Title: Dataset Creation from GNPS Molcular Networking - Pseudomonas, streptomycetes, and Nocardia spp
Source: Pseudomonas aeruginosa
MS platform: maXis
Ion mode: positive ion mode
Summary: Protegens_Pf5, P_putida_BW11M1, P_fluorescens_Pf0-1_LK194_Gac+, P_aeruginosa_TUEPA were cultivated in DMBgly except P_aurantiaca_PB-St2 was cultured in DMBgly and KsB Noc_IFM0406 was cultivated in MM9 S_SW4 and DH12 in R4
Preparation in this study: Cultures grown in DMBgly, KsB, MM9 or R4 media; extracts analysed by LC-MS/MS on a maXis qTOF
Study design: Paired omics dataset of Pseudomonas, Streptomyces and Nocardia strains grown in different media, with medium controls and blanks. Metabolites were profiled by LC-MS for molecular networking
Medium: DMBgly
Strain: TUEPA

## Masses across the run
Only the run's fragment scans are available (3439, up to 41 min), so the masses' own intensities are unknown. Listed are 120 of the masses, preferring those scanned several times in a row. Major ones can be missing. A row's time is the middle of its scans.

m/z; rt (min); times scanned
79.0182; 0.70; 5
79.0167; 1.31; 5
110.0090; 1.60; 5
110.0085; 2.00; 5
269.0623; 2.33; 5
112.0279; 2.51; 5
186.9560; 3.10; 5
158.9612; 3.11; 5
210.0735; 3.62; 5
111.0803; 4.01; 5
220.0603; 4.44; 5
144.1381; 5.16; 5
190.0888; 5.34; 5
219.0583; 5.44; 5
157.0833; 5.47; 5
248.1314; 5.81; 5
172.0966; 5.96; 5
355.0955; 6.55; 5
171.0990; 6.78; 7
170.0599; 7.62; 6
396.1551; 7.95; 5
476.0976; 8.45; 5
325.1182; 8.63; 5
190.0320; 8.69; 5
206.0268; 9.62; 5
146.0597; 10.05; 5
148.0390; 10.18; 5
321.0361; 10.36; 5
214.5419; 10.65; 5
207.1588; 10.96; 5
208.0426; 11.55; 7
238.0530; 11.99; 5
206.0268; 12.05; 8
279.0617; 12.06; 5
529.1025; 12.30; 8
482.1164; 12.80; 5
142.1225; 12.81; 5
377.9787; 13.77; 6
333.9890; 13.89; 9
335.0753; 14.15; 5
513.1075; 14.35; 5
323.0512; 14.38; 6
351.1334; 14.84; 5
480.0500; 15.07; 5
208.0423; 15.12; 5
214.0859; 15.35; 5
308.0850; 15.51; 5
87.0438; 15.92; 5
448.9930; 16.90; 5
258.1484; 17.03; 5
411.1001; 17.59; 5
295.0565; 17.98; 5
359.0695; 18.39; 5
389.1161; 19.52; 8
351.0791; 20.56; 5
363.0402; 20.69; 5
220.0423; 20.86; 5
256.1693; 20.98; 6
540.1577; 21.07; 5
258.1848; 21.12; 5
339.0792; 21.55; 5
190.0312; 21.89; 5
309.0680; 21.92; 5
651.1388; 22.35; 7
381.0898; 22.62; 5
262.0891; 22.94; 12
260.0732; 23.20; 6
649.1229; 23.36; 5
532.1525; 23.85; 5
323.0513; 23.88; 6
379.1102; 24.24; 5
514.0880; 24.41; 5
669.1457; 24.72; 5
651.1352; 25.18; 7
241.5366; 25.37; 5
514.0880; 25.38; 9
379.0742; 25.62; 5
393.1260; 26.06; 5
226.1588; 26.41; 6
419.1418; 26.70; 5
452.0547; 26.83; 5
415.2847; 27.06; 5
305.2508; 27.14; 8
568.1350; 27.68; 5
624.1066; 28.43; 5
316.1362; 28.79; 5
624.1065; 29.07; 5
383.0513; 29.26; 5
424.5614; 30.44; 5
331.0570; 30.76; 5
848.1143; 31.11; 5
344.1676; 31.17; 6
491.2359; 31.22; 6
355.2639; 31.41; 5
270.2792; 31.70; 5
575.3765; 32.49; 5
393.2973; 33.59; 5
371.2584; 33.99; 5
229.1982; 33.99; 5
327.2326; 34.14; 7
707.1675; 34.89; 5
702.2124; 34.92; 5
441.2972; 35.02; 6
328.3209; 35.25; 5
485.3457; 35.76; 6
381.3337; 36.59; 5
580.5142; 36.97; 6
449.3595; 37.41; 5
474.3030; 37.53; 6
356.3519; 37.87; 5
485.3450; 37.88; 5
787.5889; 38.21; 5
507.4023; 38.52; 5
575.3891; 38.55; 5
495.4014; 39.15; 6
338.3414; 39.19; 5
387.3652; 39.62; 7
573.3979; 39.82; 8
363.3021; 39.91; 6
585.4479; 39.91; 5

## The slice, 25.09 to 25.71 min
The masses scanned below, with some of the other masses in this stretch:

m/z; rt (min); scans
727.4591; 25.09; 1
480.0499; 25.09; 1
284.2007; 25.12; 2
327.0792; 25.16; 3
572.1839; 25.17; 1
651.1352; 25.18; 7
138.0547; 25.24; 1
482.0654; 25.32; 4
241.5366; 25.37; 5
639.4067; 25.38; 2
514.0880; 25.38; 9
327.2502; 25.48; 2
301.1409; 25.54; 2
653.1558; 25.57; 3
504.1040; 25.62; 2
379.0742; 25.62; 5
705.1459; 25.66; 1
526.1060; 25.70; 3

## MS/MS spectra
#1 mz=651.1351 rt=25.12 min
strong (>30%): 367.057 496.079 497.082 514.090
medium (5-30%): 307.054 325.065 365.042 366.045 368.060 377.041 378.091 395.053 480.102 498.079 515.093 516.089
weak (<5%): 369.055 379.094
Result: Likely formula C34H26N4O6S2 ([M+H]+, ion C34H27N4O6S2+). Estimated probability 0.98.
Peak assignments: 480.102 C27H18N3O4S+; 496.079 C27H18N3O3S2+; 514.090 C27H20N3O4S2+

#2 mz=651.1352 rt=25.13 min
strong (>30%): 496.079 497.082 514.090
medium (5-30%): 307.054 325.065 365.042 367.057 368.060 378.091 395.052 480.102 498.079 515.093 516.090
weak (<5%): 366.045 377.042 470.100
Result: Likely formula C34H26N4O6S2 ([M+H]+, ion C34H27N4O6S2+). Estimated probability 0.98.
Peak assignments: 480.102 C27H18N3O4S+; 496.079 C27H18N3O3S2+; 514.090 C27H20N3O4S2+; 516.090 C31H18NO5S+

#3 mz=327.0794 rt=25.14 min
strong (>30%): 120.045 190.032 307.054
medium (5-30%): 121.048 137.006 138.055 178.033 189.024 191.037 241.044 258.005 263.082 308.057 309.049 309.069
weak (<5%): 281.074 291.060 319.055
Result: Likely formula C17H14N2O3S ([M+H]+, ion C17H15N2O3S+). Estimated probability 0.83.
Peak assignments: 120.045 C7H6NO+; 137.006 C7H5OS+; 138.055 C7H8NO2+; 178.033 C9H8NOS+; 241.044 C13H9N2OS+; 263.082 C16H11N2O2+; 281.074 C16H13N2OS+; 291.060 C17H11N2OS+; 309.069 C17H13N2O2S+

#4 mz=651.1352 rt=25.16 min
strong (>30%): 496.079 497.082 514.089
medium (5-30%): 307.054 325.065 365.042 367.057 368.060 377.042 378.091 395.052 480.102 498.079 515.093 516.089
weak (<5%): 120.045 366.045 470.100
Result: Likely formula C34H26N4O6S2 ([M+H]+, ion C34H27N4O6S2+). Estimated probability 0.98.
Peak assignments: 480.102 C27H18N3O4S+; 496.079 C27H18N3O3S2+; 514.089 C27H20N3O4S2+

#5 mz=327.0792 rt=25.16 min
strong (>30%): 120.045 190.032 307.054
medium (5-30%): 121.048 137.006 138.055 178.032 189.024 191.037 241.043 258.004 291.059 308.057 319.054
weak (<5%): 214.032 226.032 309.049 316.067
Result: Likely formula C17H14N2O3S ([M+H]+, ion C17H15N2O3S+). Estimated probability 0.83.
Peak assignments: 120.045 C7H6NO+; 137.006 C7H5OS+; 138.055 C7H8NO2+; 178.032 C9H8NOS+; 189.024 C10H7NOS+•; 214.032 C12H8NOS+; 226.032 C13H8NOS+; 241.043 C13H9N2OS+; 291.059 C17H11N2OS+

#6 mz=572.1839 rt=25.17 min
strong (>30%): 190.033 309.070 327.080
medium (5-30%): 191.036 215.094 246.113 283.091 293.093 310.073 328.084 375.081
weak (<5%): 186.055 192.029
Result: Formula candidates: C31H30N3O6S+ 0.14.

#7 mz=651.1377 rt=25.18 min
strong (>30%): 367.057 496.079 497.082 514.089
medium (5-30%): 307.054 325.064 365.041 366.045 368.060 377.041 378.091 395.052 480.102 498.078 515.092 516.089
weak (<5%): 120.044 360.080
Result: Likely formula C34H26N4O6S2 ([M+H]+, ion C34H27N4O6S2+). Estimated probability 0.98.
Peak assignments: 480.102 C27H18N3O4S+; 496.079 C27H18N3O3S2+; 514.089 C27H20N3O4S2+

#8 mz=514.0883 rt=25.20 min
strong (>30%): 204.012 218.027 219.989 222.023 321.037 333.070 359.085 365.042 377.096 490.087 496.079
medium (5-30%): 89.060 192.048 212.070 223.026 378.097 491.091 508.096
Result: Tentative composition C27H20N3O4S2+. Possibly formed in the source. Estimated probability 0.84.
Peak assignments: 192.048 C10H10NOS+; 219.989 C10H6NOS2+; 222.023 C10H8NO3S+; 333.070 C19H13N2O2S+; 359.085 C21H15N2O2S+; 365.042 C19H13N2O2S2+; 377.096 C21H17N2O3S+; 496.079 C27H18N3O3S2+

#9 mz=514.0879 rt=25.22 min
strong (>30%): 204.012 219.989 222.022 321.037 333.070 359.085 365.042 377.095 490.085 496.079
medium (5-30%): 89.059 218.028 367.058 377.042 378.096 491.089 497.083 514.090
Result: The ion is C27H20N3O4S2+. Possibly formed in the source. Estimated probability 0.91.
Peak assignments: 218.028 C11H8NO2S+; 219.989 C10H6NOS2+; 222.022 C10H8NO3S+; 333.070 C19H13N2O2S+; 359.085 C21H15N2O2S+; 365.042 C19H13N2O2S2+; 367.058 C19H15N2O2S2+; 377.042 C20H13N2O2S2+; 377.095 C21H17N2O3S+; 496.079 C27H18N3O3S2+; 514.090 precursor

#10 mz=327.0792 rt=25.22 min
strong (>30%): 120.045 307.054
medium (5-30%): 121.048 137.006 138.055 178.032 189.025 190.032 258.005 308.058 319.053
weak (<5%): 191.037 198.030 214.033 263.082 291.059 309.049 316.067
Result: The ion is C17H15N2O3S+. Estimated probability 0.90.
Peak assignments: 120.045 C7H6NO+; 137.006 C7H5OS+; 138.055 C7H8NO2+; 178.032 C9H8NOS+; 189.025 C10H7NOS+•; 214.033 C12H8NOS+; 291.059 C17H11N2OS+

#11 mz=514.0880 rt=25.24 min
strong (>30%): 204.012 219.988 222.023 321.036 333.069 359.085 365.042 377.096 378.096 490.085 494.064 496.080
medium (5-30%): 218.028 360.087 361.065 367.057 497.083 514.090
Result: Unknown.

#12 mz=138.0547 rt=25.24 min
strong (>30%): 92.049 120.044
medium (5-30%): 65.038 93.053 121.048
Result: The ion is C7H8NO2+. Estimated probability 1.00.
Peak assignments: 65.038 C5H5+; 92.049 C6H6N+; 120.044 C7H6NO+

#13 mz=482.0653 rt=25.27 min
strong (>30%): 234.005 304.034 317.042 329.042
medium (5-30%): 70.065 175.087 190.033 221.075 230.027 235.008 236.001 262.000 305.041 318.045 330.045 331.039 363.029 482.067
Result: Likely formula C23H19N3O3S3 ([M+H]+, ion C23H20N3O3S3+). Estimated probability 0.85.
Peak assignments: 70.065 C4H8N+; 175.087 C10H11N2O+; 221.075 C11H13N2OS+; 230.027 C12H8NO2S+; 234.005 C11H8NOS2+; 262.000 C12H8NO2S2+; 305.041 C14H13N2O2S2+; 317.042 C15H13N2O2S2+; 329.042 C16H13N2O2S2+; 331.039 C16H15N2S3+; 363.029 C16H15N2O2S3+; 482.067 precursor

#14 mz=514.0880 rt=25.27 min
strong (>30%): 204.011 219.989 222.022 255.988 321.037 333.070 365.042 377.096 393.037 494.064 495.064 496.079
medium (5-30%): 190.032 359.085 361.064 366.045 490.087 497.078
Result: Tentative composition C27H20N3O4S2+. Possibly formed in the source. Estimated probability 0.89.
Peak assignments: 219.989 C10H6NOS2+; 222.022 C10H8NO3S+; 333.070 C19H13N2O2S+; 359.085 C21H15N2O2S+; 361.064 C20H13N2O3S+; 365.042 C19H13N2O2S2+; 377.096 C21H17N2O3S+; 393.037 C20H13N2O3S2+; 496.079 C27H18N3O3S2+

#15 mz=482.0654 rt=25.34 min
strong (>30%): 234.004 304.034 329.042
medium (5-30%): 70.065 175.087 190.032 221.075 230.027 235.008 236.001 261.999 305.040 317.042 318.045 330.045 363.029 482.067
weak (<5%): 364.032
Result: Likely formula C23H19N3O3S3 ([M+H]+, ion C23H20N3O3S3+). Estimated probability 0.85.
Peak assignments: 70.065 C4H8N+; 175.087 C10H11N2O+; 221.075 C11H13N2OS+; 230.027 C12H8NO2S+; 234.004 C11H8NOS2+; 261.999 C12H8NO2S2+; 317.042 C15H13N2O2S2+; 329.042 C16H13N2O2S2+; 363.029 C16H15N2O2S3+; 482.067 precursor

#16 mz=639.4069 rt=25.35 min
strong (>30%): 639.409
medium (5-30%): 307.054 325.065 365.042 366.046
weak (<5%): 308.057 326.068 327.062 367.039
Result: The ion is C33H60NaO10+. Another ion of the same compound would help confirm this.

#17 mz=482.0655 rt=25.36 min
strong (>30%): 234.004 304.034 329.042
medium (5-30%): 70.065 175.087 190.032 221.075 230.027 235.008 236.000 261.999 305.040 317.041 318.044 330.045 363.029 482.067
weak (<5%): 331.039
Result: Likely formula C23H19N3O3S3 ([M+H]+, ion C23H20N3O3S3+). Estimated probability 0.85.
Peak assignments: 70.065 C4H8N+; 175.087 C10H11N2O+; 221.075 C11H13N2OS+; 230.027 C12H8NO2S+; 234.004 C11H8NOS2+; 261.999 C12H8NO2S2+; 317.041 C15H13N2O2S2+; 329.042 C16H13N2O2S2+; 331.039 C16H15N2S3+; 363.029 C16H15N2O2S3+; 482.067 precursor

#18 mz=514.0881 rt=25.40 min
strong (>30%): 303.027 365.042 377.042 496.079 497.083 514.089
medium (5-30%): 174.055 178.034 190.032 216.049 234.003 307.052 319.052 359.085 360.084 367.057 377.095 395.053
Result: Formula only (level 4): C25H10F3N7O3, [M+H]+.
Peak assignments: 307.052 C17H8FN2O3+; 359.085 C19H9F2N6+; 360.084 C17H10N7O3+; 514.089 precursor

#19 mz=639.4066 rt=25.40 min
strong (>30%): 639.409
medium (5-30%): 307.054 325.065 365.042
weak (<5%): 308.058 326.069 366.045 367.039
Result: The ion is C33H60NaO10+. Another ion of the same compound would help confirm this.

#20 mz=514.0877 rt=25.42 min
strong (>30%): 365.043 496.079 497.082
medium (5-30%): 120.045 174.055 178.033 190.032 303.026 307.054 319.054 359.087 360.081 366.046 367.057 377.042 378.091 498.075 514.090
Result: The ion is C27H20N3O4S2+. Possibly formed in the source. Estimated probability 0.90.
Peak assignments: 120.045 C7H6NO+; 174.055 C10H8NO2+; 178.033 C9H8NOS+; 359.087 C21H15N2O2S+; 360.081 C20H14N3O2S+; 365.043 C19H13N2O2S2+; 367.057 C19H15N2O2S2+; 377.042 C20H13N2O2S2+; 378.091 C20H16N3O3S+; 496.079 C27H18N3O3S2+; 514.090 precursor

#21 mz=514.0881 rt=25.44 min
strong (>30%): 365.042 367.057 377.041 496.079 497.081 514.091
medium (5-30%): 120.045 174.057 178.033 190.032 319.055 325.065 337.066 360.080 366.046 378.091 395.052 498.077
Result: The ion is C27H20N3O4S2+. Possibly formed in the source. Estimated probability 0.93.
Peak assignments: 120.045 C7H6NO+; 178.033 C9H8NOS+; 360.080 C20H14N3O2S+; 365.042 C19H13N2O2S2+; 367.057 C19H15N2O2S2+; 377.041 C20H13N2O2S2+; 378.091 C20H16N3O3S+; 395.052 C20H15N2O3S2+; 496.079 C27H18N3O3S2+; 514.091 precursor

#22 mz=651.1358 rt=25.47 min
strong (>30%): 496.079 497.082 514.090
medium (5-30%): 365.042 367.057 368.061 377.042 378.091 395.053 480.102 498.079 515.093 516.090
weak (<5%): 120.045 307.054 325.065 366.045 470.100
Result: Likely formula C34H26N4O6S2 ([M+H]+, ion C34H27N4O6S2+). Estimated probability 0.98. Likely class: Benzene and substituted derivatives.
Peak assignments: 480.102 C27H18N3O4S+; 496.079 C27H18N3O3S2+; 514.090 C27H20N3O4S2+; 516.090 C31H18NO5S+

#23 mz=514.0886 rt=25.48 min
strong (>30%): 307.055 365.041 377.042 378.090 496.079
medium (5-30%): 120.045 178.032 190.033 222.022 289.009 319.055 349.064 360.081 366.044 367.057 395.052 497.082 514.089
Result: The ion is C27H20N3O4S2+. Possibly formed in the source. Estimated probability 0.92.
Peak assignments: 120.045 C7H6NO+; 178.032 C9H8NOS+; 222.022 C10H8NO3S+; 349.064 C19H13N2O3S+; 360.081 C20H14N3O2S+; 365.041 C19H13N2O2S2+; 367.057 C19H15N2O2S2+; 377.042 C20H13N2O2S2+; 378.090 C20H16N3O3S+; 395.052 C20H15N2O3S2+; 496.079 C27H18N3O3S2+; 514.089 precursor

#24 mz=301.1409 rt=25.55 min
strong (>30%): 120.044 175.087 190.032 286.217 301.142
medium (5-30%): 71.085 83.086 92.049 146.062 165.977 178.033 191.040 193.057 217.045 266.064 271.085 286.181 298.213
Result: Tentative composition C16H22NaO4+. A better scan would help confirm this. Much of the strong signal is not assigned to this ion.

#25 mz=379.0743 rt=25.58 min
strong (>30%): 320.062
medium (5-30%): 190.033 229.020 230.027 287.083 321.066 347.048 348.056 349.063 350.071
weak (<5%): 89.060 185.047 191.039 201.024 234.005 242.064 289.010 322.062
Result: Formula candidates: C20H15N2O4S+ 0.51. The first would be C20H14N2O4S as [M+H]+. Under C20H15N2O4S+: assigned product ions: 349.063 C19H13N2O3S+, 347.048 C19H11N2O3S+, 287.083 C18H11N2O2+, 242.064 C14H12NOS+, 230.027 C12H8NO2S+.

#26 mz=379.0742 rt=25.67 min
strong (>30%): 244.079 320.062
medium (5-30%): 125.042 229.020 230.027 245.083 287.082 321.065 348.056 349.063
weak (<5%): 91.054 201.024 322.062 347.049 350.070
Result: Formula candidates: C20H15N2O4S+ 0.53. The first would be C20H14N2O4S as [M+H]+. Under C20H15N2O4S+: peaks explained: 347.049 C19H11N2O3S+, 287.082 C18H11N2O2+, 230.027 C12H8NO2S+, 91.054 C7H7+.

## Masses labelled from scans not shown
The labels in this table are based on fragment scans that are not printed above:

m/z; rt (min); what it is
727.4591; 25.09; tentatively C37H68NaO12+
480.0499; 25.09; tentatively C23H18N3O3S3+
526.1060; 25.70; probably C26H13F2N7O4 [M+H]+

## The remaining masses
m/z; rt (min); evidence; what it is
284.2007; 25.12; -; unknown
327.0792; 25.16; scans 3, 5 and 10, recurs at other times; probably C17H14N2O3S [M+H]+ (perhaps background, or a peak's tail)
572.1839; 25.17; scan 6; unknown
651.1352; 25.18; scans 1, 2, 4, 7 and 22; probably C34H26N4O6S2 [M+H]+
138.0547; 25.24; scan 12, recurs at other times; C7H8NO2+ (perhaps background, or a peak's tail)
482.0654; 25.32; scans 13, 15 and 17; probably C23H19N3O3S3 [M+H]+
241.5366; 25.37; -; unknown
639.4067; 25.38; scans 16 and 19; probably C33H60NaO10+
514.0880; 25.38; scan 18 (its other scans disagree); probably C25H10F3N7O3 [M+H]+
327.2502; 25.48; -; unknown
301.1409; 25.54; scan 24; tentatively C16H22NaO4+ (the spectrum may be mixed)
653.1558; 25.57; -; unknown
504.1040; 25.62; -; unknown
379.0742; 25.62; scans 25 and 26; unknown
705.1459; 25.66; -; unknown